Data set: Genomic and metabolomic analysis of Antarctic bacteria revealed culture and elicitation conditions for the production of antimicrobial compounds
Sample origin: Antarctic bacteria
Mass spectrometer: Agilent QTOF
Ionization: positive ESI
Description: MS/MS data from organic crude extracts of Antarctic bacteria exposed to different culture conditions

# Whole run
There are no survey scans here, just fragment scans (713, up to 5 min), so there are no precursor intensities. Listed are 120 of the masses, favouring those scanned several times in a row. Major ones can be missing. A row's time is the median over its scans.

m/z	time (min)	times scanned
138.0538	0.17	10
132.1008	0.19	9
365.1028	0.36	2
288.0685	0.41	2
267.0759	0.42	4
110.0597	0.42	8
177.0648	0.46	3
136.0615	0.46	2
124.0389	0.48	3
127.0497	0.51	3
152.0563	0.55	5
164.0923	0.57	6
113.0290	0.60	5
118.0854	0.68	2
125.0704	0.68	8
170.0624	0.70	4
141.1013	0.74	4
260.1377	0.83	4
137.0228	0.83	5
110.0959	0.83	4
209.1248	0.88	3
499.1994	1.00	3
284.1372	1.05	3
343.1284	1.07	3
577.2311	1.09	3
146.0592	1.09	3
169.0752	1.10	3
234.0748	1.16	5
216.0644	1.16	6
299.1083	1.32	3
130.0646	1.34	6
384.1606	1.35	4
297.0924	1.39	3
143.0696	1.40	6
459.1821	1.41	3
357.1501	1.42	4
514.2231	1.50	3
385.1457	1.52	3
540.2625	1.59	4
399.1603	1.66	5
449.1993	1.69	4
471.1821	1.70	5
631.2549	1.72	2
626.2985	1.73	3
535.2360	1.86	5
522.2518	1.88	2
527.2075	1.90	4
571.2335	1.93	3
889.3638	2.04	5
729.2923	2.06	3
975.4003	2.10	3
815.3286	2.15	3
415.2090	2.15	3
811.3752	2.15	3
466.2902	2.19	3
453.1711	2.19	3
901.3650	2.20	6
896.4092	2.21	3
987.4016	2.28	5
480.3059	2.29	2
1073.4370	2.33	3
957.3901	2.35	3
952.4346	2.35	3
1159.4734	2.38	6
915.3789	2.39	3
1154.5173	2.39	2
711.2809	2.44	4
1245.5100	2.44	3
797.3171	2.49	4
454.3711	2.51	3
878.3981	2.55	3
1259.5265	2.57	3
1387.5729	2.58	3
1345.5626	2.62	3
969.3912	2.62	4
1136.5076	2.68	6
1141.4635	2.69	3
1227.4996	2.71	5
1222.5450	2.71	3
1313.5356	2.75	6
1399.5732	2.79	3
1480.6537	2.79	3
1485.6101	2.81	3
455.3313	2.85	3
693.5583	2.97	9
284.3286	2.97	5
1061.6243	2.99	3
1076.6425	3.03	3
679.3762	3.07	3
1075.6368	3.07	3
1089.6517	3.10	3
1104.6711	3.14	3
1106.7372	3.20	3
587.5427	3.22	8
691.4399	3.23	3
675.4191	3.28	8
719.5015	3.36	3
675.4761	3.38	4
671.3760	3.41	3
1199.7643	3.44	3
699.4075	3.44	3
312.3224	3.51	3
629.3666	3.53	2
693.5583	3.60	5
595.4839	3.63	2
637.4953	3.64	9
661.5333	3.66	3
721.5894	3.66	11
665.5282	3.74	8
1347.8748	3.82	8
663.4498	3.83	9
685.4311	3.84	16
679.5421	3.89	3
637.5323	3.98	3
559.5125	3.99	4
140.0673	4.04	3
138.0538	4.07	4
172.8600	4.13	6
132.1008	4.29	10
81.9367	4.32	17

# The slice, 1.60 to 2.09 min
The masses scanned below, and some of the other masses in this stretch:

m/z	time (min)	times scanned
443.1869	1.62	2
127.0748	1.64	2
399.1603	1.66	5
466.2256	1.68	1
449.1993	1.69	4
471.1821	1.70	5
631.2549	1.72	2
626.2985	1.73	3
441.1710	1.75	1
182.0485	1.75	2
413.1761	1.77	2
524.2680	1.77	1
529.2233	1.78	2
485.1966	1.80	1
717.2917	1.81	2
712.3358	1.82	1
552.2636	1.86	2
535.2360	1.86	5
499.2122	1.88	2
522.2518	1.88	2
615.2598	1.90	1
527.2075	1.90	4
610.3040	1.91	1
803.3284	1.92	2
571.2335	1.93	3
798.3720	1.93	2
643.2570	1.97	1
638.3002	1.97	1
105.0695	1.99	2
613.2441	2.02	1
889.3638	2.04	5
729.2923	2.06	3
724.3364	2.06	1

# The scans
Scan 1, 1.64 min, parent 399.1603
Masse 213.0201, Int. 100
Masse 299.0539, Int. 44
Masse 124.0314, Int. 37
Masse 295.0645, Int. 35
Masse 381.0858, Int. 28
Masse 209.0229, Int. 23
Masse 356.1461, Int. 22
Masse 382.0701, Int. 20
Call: Ion formula C17H28NaO9+; adduct and structure open. A better scan would help confirm this.

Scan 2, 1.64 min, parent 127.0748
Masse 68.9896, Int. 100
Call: Best ion formula, uncertain: C7H11O2+. Some main peaks are unassigned, so the spectrum may be mixed.

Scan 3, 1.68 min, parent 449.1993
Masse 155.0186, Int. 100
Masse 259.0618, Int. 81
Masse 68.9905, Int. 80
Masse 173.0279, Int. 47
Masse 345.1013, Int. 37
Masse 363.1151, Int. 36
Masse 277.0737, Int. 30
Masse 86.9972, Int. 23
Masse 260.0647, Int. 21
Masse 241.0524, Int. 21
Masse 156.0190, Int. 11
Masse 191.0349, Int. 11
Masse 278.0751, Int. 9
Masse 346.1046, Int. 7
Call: Ion formula C20H33O11+; adduct and structure open. A better scan would help confirm this. Some main peaks are unassigned, so the spectrum may be mixed.

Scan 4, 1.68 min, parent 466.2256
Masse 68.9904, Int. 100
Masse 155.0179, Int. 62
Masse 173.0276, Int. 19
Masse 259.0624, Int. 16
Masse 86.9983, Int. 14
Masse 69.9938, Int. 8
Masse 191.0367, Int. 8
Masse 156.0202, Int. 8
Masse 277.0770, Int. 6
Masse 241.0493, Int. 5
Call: Ion formula C20H36NO11+; adduct and structure open. A better scan would help confirm this. Some main peaks are unassigned, so the spectrum may be mixed.

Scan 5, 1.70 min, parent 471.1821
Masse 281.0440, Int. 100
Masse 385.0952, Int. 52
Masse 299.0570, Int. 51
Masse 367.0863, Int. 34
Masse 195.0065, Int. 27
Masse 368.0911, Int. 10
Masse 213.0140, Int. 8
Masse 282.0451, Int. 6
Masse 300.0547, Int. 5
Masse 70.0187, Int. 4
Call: Ion formula C20H32NaO11+; adduct and structure open. A better scan would help confirm this.

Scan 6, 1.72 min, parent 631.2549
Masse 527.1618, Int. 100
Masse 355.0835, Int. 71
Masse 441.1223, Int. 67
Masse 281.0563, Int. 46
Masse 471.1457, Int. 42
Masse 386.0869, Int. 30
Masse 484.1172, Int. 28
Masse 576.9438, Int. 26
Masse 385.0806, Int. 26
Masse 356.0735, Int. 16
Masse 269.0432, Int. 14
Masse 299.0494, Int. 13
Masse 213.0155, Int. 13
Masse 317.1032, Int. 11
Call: Ion C27H44NaO15+, likely [M+Na]+ of C27H44O15; structure open. A better scan would help confirm this.
Possible structures for C27H44O15 [M+Na]+ (probability): CC(O)CC(=O)OC(C)CC(=O)OC(C)CC(=O)OC(C)CC(=O)OC(C)CC(=O)OC(C)CC(=O)OCC(O)CO (in silico), p=0.15; CC(O)CC(=O)OC(C)CC(=O)OC(C)CC(=O)OCC(O)COC(=O)CC(C)OC(=O)CC(C)OC(=O)CC(C)O, p=0.04; none of these, p=0.81
Peak assignments: 317.1032 = C17H17O6+; 471.1457 = C19H28NaO12+

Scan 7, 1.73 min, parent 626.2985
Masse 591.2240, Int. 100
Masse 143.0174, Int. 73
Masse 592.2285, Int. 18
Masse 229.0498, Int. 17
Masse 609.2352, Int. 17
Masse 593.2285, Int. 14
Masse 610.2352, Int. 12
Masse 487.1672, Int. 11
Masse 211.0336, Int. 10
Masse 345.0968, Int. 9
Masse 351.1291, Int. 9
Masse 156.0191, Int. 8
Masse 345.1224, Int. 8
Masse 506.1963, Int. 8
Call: Elutes with scan 6, and the two masses fit one molecule, C27H44O15, as [M+Na]+ there and [M+NH4]+ here. The ion is then C27H48NO15+.

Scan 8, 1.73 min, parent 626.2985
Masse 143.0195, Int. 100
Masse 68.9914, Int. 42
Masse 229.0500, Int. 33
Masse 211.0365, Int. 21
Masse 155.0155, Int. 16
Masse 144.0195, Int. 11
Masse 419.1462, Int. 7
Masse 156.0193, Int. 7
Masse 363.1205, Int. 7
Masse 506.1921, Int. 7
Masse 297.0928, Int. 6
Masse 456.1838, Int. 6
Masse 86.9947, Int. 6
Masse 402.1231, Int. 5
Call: Appears at about the same time as scan 6, and together they fit one molecule, C27H44O15, as [M+Na]+ there and [M+NH4]+ here. The ion is then C27H48NO15+.
Peak assignments: 211.0365 = C13H7O3+; 229.0500 = C13H9O4+; 297.0928 = C21H13O2+; 402.1231 = C13H24NO13+

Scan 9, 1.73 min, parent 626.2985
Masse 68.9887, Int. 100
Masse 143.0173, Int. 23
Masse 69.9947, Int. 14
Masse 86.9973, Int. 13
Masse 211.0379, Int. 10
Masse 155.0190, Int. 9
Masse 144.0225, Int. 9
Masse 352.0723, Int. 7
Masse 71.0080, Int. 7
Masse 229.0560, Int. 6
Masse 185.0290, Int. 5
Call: Appears at about the same time as scan 6, and together they fit one molecule, C27H44O15, as [M+Na]+ there and [M+NH4]+ here. So this ion is probably C27H48NO15+.

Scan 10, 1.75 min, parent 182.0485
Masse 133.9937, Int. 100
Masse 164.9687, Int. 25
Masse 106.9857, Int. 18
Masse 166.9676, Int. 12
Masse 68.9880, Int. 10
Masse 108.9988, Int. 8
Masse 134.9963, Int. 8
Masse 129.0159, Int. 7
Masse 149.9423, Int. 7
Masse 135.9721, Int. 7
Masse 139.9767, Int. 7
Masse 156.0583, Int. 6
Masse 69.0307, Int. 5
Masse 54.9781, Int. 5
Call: Best ion formula, uncertain: C6H8N5S+. A better scan would help confirm this.

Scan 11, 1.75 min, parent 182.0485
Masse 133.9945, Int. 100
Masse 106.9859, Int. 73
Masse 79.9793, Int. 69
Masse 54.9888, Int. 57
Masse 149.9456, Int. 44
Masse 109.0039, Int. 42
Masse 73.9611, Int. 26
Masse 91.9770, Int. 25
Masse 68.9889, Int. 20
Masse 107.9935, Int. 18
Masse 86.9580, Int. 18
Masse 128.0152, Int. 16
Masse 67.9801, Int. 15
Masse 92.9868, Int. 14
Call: Ion formula C6H8N5S+; adduct and structure open. A better scan would help confirm this. Some main peaks are unassigned, so the spectrum may be mixed.

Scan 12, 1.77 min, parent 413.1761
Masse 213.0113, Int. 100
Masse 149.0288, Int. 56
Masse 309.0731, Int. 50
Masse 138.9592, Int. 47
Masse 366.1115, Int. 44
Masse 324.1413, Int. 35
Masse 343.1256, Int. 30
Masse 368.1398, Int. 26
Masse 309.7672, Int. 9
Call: Ion formula C18H30NaO9+; adduct and structure open. A better scan would help confirm this.

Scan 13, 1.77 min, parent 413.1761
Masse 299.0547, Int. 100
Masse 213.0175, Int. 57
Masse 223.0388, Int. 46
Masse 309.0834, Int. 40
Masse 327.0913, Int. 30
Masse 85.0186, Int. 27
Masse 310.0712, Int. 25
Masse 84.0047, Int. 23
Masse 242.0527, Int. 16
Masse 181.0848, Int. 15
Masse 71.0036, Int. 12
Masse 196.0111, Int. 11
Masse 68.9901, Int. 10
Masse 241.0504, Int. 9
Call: Ion formula C18H30NaO9+; adduct and structure open. A better scan would help confirm this.

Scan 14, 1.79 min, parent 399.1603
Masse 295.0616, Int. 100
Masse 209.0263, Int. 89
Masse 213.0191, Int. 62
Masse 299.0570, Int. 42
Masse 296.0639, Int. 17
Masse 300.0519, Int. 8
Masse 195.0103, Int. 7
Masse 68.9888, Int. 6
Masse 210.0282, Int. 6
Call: Ion formula C17H28NaO9+; adduct and structure open. A better scan would help confirm this.

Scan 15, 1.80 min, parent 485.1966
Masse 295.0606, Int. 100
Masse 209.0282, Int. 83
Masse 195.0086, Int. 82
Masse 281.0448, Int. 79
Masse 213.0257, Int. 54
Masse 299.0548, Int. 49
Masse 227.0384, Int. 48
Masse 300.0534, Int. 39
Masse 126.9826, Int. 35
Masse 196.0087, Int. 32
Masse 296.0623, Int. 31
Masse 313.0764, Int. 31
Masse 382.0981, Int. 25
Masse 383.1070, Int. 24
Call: Ion C21H34NaO11+, likely [M+Na]+ of C21H34O11; structure open. A better scan would help confirm this.
Possible structures for C21H34O11 [M+Na]+ (probability): COC(=O)CC(C)OC(=O)CC(C)OC(=O)CC(C)OC(=O)CC(C)OC(=O)CC(C)O (in silico), p=0.19; none of these, p=0.81
Peak assignments: 227.0384 = C6H11O9+; 281.0448 = C7H14NaO10+; 295.0606 = C8H16NaO10+; 299.0548 = C7H16NaO11+; 313.0764 = C10H17O11+

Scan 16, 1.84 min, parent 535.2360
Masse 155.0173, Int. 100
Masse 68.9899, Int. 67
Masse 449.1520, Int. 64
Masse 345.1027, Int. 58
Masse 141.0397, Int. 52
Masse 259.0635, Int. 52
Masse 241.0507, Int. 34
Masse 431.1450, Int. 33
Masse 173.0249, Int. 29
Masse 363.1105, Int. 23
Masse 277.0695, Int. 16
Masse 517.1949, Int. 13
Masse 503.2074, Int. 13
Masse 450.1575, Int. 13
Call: [M+H]+ of C24H38O13; best candidate, uncertain: CC(O)CC(=O)OC(C)CC(=O)OC(C)CC(=O)OC(C)CC(=O)OC(C)CC(=O)OC(C)CC(=O)O. A better scan would help confirm this.
Possible structures for C24H38O13 [M+H]+ (probability): CC(O)CC(=O)OC(C)CC(=O)OC(C)CC(=O)OC(C)CC(=O)OC(C)CC(=O)OC(C)CC(=O)O, p=0.61; none of these, p=0.39
Peak assignments: 141.0397 = C3H9O6+; 241.0507 = C14H9O4+; 259.0635 = C7H15O10+; 277.0695 = C14H13O6+; 345.1027 = C11H21O12+; 363.1105 = C11H23O13+; 503.2074 = C23H35O12+ (CH4O lost)

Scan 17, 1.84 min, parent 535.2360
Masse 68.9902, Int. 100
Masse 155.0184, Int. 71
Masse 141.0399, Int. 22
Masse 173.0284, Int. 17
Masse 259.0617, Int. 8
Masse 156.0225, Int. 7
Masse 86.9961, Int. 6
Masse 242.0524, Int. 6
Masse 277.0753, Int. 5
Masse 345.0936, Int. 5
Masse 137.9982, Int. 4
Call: Ion formula C24H39O13+; adduct and structure open. Class: Carboxylic acids and derivatives. A better scan would help confirm this.
Peak assignments: 141.0399 = C3H9O6+; 259.0617 = C14H11O5+; 277.0753 = C7H17O11+

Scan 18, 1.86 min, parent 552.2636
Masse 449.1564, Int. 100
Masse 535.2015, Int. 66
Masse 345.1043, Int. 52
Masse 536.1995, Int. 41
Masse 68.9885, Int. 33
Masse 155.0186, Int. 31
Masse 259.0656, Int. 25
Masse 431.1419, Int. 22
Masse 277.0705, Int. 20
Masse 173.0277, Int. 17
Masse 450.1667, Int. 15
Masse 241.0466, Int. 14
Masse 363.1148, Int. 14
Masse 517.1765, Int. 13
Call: Ion formula C24H42NO13+; adduct and structure open. A better scan would help confirm this.

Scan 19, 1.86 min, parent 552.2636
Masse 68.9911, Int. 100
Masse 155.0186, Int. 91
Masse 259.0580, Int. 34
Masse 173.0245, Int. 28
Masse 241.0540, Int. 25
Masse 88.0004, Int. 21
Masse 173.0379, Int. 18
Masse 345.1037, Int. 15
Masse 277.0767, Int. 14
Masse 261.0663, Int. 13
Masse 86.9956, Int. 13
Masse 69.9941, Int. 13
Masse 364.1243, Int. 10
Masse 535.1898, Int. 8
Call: Ion formula C24H42NO13+; adduct and structure open. A better scan would help confirm this.
Peak assignments: 241.0540 = C7H13O9+; 259.0580 = C14H11O5+; 277.0767 = C7H17O11+; 345.1037 = C11H21O12+; 364.1243 = C14H22NO10+

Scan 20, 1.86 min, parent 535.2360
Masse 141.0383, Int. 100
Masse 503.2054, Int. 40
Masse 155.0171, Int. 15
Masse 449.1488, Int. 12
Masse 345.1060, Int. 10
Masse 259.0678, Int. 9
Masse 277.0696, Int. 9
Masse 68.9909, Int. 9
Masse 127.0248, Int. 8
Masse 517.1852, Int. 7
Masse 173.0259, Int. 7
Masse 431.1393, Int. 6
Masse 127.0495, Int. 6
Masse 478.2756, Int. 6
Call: [M+H]+ of C24H38O13; best candidate, uncertain: CC(O)CC(=O)OC(C)CC(=O)OC(C)CC(=O)OC(C)CC(=O)OC(C)CC(=O)OC(C)CC(=O)O. A better scan would help confirm this.
Possible structures for C24H38O13 [M+H]+ (probability): CC(O)CC(=O)OC(C)CC(=O)OC(C)CC(=O)OC(C)CC(=O)OC(C)CC(=O)OC(C)CC(=O)O, p=0.69; none of these, p=0.31
Peak assignments: 141.0383 = C3H9O6+; 259.0678 = C7H15O10+; 277.0696 = C14H13O6+

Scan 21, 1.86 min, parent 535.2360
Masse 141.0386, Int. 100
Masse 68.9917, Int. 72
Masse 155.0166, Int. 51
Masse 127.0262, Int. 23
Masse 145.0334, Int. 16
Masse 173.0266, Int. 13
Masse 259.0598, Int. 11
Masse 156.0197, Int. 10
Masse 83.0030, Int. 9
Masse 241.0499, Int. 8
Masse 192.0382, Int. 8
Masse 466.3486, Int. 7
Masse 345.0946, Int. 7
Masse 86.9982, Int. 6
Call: [M+H]+ of C24H38O13; best candidate, uncertain: CC(O)CC(=O)OC(C)CC(=O)OC(C)CC(=O)OC(C)CC(=O)OC(C)CC(=O)OC(C)CC(=O)O. A better scan would help confirm this.
Possible structures for C24H38O13 [M+H]+ (probability): CC(O)CC(=O)OC(C)CC(=O)OC(C)CC(=O)OC(C)CC(=O)OC(C)CC(=O)OC(C)CC(=O)O, p=0.69; none of these, p=0.31
Peak assignments: 141.0386 = C3H9O6+; 241.0499 = C14H9O4+; 259.0598 = C14H11O5+

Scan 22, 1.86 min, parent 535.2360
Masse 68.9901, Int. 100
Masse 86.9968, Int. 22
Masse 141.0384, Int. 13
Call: Best ion formula, uncertain: C24H39O13+. A better scan would help confirm this. Some main peaks are unassigned, so the spectrum may be mixed.

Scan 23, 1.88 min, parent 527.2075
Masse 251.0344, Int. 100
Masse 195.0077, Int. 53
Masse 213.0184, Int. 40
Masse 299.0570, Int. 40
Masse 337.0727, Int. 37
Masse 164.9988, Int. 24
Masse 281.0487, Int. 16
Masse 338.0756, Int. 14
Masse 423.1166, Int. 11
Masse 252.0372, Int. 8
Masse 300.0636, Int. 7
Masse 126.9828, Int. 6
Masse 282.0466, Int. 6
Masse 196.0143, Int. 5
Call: Ion C23H36NaO12+, likely [M+Na]+ of C23H36O12; structure open. Another ion of the same compound would help confirm this.

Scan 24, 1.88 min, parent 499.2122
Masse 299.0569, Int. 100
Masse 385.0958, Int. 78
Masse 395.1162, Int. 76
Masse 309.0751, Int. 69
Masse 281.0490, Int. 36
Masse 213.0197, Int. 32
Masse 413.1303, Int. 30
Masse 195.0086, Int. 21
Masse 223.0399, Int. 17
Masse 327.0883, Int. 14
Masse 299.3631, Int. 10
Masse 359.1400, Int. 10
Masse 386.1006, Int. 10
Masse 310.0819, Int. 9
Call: Ion C22H36NaO11+, likely [M+Na]+ of C22H36O11; structure open. A better scan would help confirm this.
Possible structures for C22H36O11 [M+Na]+ (probability): CCOC(=O)CC(C)OC(=O)CC(C)OC(=O)CC(C)OC(=O)CC(C)OC(=O)CC(C)O (in silico), p=0.18; none of these, p=0.82
Peak assignments: 309.0751 = C9H18NaO10+

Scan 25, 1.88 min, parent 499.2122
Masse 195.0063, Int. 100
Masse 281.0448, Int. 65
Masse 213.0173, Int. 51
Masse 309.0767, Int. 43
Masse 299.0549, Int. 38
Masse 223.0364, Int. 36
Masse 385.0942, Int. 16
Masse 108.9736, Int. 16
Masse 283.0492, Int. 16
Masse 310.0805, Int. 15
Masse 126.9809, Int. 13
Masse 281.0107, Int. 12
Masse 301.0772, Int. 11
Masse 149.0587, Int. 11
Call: Ion C22H36NaO11+, likely [M+Na]+ of C22H36O11; structure open. A better scan would help confirm this.
Possible structures for C22H36O11 [M+Na]+ (probability): CCOC(=O)CC(C)OC(=O)CC(C)OC(=O)CC(C)OC(=O)CC(C)OC(=O)CC(C)O (in silico), p=0.18; none of these, p=0.82
Peak assignments: 149.0587 = C9H9O2+; 281.0448 = C7H14NaO10+; 299.0549 = C7H16NaO11+; 301.0772 = C9H17O11+; 309.0767 = C9H18NaO10+

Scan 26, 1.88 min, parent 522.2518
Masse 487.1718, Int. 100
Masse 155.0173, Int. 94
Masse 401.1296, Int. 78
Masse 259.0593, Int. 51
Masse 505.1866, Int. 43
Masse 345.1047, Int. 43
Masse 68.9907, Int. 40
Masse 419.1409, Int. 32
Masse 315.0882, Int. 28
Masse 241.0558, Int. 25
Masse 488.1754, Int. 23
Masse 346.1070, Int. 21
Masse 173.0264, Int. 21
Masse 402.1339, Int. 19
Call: Elutes with scan 23, and together they fit one molecule, C23H36O12, as [M+Na]+ there and [M+NH4]+ here. That would make the ion C23H40NO12+.

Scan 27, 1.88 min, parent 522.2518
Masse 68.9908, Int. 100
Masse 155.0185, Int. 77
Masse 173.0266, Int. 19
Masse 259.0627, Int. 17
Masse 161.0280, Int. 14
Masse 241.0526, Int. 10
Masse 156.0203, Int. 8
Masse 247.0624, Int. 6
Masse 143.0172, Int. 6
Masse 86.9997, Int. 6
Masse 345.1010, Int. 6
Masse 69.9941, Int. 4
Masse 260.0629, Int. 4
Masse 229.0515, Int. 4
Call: Elutes with scan 23, and together they fit one molecule, C23H36O12, as [M+Na]+ there and [M+NH4]+ here. So this ion is probably C23H40NO12+.

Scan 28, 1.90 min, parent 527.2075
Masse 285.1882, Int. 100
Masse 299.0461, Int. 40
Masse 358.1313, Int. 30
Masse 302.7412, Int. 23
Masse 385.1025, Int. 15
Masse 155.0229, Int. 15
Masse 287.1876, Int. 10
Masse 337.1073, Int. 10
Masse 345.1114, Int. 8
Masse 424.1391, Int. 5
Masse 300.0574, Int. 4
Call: Ion formula C23H36NaO12+; adduct and structure open. Another ion of the same compound would help confirm this.

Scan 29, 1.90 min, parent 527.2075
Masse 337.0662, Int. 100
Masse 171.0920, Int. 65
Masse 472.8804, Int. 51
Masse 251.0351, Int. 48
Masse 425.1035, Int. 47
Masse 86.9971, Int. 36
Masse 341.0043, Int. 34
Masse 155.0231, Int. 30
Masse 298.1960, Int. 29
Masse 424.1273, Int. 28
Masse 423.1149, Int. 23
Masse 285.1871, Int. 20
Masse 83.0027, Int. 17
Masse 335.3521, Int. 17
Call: Ion formula C23H36NaO12+; adduct and structure open. Another ion of the same compound would help confirm this.

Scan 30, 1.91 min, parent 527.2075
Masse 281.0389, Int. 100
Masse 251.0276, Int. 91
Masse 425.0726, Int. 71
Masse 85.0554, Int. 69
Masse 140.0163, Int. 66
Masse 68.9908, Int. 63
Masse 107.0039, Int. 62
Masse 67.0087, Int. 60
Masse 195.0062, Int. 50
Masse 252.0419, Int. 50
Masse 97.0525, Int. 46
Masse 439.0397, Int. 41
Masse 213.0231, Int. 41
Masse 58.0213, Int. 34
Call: Ion formula C23H36NaO12+; adduct and structure open. Another ion of the same compound would help confirm this. Some main peaks are unassigned, so the spectrum may be mixed.

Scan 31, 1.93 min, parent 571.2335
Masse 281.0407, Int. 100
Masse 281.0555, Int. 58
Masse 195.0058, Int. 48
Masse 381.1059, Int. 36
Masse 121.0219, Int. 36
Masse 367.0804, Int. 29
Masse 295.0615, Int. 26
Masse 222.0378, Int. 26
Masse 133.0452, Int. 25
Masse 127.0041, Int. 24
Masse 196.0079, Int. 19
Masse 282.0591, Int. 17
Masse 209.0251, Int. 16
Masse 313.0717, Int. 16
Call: Ion C25H40NaO13+, likely [M+Na]+ of C25H40O13; structure open. Class: Carboxylic acids and derivatives. A better scan would help confirm this.
Possible structures for C25H40O13 [M+Na]+ (probability): COC(=O)CC(C)OC(=O)CC(C)OC(=O)CC(C)OC(=O)CC(C)OC(=O)CC(C)OC(=O)CC(C)O (in silico), p=0.16; CCC(O)C(=O)OC(CC)C(=O)OC(CC)C(=O)OC(CC)C(=O)OC(CC)C(=O)OC(CC)C(=O)OC, p=0.03; none of these, p=0.81
Peak assignments: 209.0251 = C4H10NaO8+; 367.0804 = C11H20NaO12+

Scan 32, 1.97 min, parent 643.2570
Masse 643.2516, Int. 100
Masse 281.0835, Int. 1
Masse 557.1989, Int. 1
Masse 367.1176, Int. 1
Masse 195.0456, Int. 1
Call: [M+Na]+ of C28H44O15, probably CC(O)CC(=O)OC(C)CC(=O)OC(C)CC(=O)OC(C)CC(=O)OC(C)CC(=O)OC(C)CC(=O)OC(C)CC(=O)O. A better scan would help confirm this.
Possible structures for C28H44O15 [M+Na]+ (probability): CC(O)CC(=O)OC(C)CC(=O)OC(C)CC(=O)OC(C)CC(=O)OC(C)CC(=O)OC(C)CC(=O)OC(C)CC(=O)O, p=0.74; none of these, p=0.26
Peak assignments: 367.1176 = C12H24NaO11+; 643.2516 = C28H44NaO15+ (precursor)

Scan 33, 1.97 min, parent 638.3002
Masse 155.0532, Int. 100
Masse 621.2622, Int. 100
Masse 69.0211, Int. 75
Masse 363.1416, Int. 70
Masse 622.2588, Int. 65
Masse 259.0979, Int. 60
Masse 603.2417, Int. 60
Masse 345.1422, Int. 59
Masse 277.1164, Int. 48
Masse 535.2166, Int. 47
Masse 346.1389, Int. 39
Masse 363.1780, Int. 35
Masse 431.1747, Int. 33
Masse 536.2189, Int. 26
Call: Elutes with scan 32, and the two masses fit one molecule, C28H44O15, as [M+Na]+ there and [M+NH4]+ here. The ion is then C28H48NO15+.
Peak assignments: 155.0532 = C4H11O6+; 431.1747 = C16H31O13+; 535.2166 = C27H35O11+

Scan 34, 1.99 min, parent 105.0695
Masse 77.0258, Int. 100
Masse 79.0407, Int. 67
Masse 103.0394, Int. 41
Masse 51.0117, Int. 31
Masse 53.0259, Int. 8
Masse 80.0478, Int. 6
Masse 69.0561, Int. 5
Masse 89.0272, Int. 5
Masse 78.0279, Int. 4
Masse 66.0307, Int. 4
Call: Ion formula C8H9+; adduct and structure open. A better scan would help confirm this. Some main peaks are unassigned, so the spectrum may be mixed.

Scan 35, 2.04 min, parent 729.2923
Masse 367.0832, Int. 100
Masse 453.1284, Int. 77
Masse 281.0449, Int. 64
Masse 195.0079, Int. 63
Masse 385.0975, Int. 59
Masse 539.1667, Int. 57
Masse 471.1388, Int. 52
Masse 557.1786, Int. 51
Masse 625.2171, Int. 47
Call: Ion C32H50NaO17+, likely [M+Na]+ of C32H50O17; structure open. A better scan would help confirm this.
Possible structures for C32H50O17 [M+Na]+ (probability): CC(O)CC(=O)OC(C)CC(=O)OC(C)CC(=O)OC(C)CC(=O)OC(C)CC(=O)OC(C)CC(=O)OC(C)CC(=O)OC(C)CC(=O)O (in silico), p=0.17; none of these, p=0.83
Peak assignments: 539.1667 = C23H32NaO13+; 557.1786 = C23H34NaO14+

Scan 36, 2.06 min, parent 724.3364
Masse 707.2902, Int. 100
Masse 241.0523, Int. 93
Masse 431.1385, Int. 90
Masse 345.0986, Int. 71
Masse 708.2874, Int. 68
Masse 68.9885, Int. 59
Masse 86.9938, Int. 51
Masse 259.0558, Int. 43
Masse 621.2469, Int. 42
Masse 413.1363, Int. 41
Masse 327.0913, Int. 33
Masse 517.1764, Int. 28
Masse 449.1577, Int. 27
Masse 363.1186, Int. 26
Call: Comes out with scan 35, and together they fit one molecule, C32H50O17, as [M+Na]+ there and [M+NH4]+ here. So this ion is probably C32H54NO17+.
Peak assignments: 327.0913 = C11H19O11+; 431.1385 = C15H27O14+; 517.1764 = C19H33O16+; 621.2469 = C31H41O13+

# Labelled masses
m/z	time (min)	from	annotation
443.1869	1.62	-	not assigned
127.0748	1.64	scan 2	tentatively C7H11O2+ (the spectrum may be mixed)
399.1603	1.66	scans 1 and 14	probably C17H28NaO9+
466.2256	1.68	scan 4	probably C20H36NO11+ (the spectrum may be mixed)
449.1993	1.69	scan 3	probably C20H33O11+ (the spectrum may be mixed)
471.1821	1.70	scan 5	probably C20H32NaO11+
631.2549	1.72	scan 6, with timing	probably [M+Na]+ of the molecule that gives 626.2985 (C27H44O15)
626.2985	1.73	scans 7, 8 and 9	probably C27H44O15 [M+NH4]+
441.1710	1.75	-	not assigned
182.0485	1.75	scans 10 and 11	tentatively C6H8N5S+
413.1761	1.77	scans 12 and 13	probably C18H30NaO9+
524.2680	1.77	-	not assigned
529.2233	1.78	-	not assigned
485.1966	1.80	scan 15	probably C21H34O11 [M+Na]+
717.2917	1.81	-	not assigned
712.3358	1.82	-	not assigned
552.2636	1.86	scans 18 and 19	probably C24H42NO13+
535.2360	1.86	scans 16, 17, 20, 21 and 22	tentatively CC(O)CC(=O)OC(C)CC(=O)OC(C)CC(=O)OC(C)CC(=O)OC(C)CC(=O)OC(C)CC(=O)O, C24H38O13 [M+H]+, usually a lab contaminant
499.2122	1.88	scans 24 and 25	probably C22H36O11 [M+Na]+
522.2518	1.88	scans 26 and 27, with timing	probably [M+NH4]+ of the molecule that gives 527.2075 (C23H36O12)
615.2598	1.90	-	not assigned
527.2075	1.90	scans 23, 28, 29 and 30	probably C23H36O12 [M+Na]+
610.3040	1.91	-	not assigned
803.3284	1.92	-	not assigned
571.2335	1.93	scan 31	probably C25H40O13 [M+Na]+
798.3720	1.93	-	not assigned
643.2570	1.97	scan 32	likely CC(O)CC(=O)OC(C)CC(=O)OC(C)CC(=O)OC(C)CC(=O)OC(C)CC(=O)OC(C)CC(=O)OC(C)CC(=O)O, C28H44O15 [M+Na]+, usually a lab contaminant
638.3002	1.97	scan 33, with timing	probably [M+NH4]+ of the molecule that gives 643.2570 (C28H44O15), usually a lab contaminant
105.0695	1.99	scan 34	probably C8H9+ (the spectrum may be mixed)
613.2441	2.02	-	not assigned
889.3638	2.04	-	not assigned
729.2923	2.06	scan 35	probably C32H50O17 [M+Na]+
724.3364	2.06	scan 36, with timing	probably [M+NH4]+ of the molecule that gives 729.2923 (C32H50O17)

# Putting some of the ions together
- At 1.73 min, 2 masses probably come from one molecule, C27H44O15: 626.2985 [M+NH4]+ and 631.2549 [M+Na]+.
- At 1.90 min, 2 masses probably come from one molecule, C23H36O12: 527.2075 [M+Na]+ and 522.2518 [M+NH4]+.
- At 1.97 min, 2 masses probably come from one molecule, likely CC(O)CC(=O)OC(C)CC(=O)OC(C)CC(=O)OC(C)CC(=O)OC(C)CC(=O)OC(C)CC(=O)OC(C)CC(=O)O (C28H44O15), usually a lab contaminant: 643.2570 [M+Na]+ and 638.3002 [M+NH4]+.
- At 2.06 min, 2 masses probably come from one molecule, C32H50O17: 729.2923 [M+Na]+ and 724.3364 [M+NH4]+.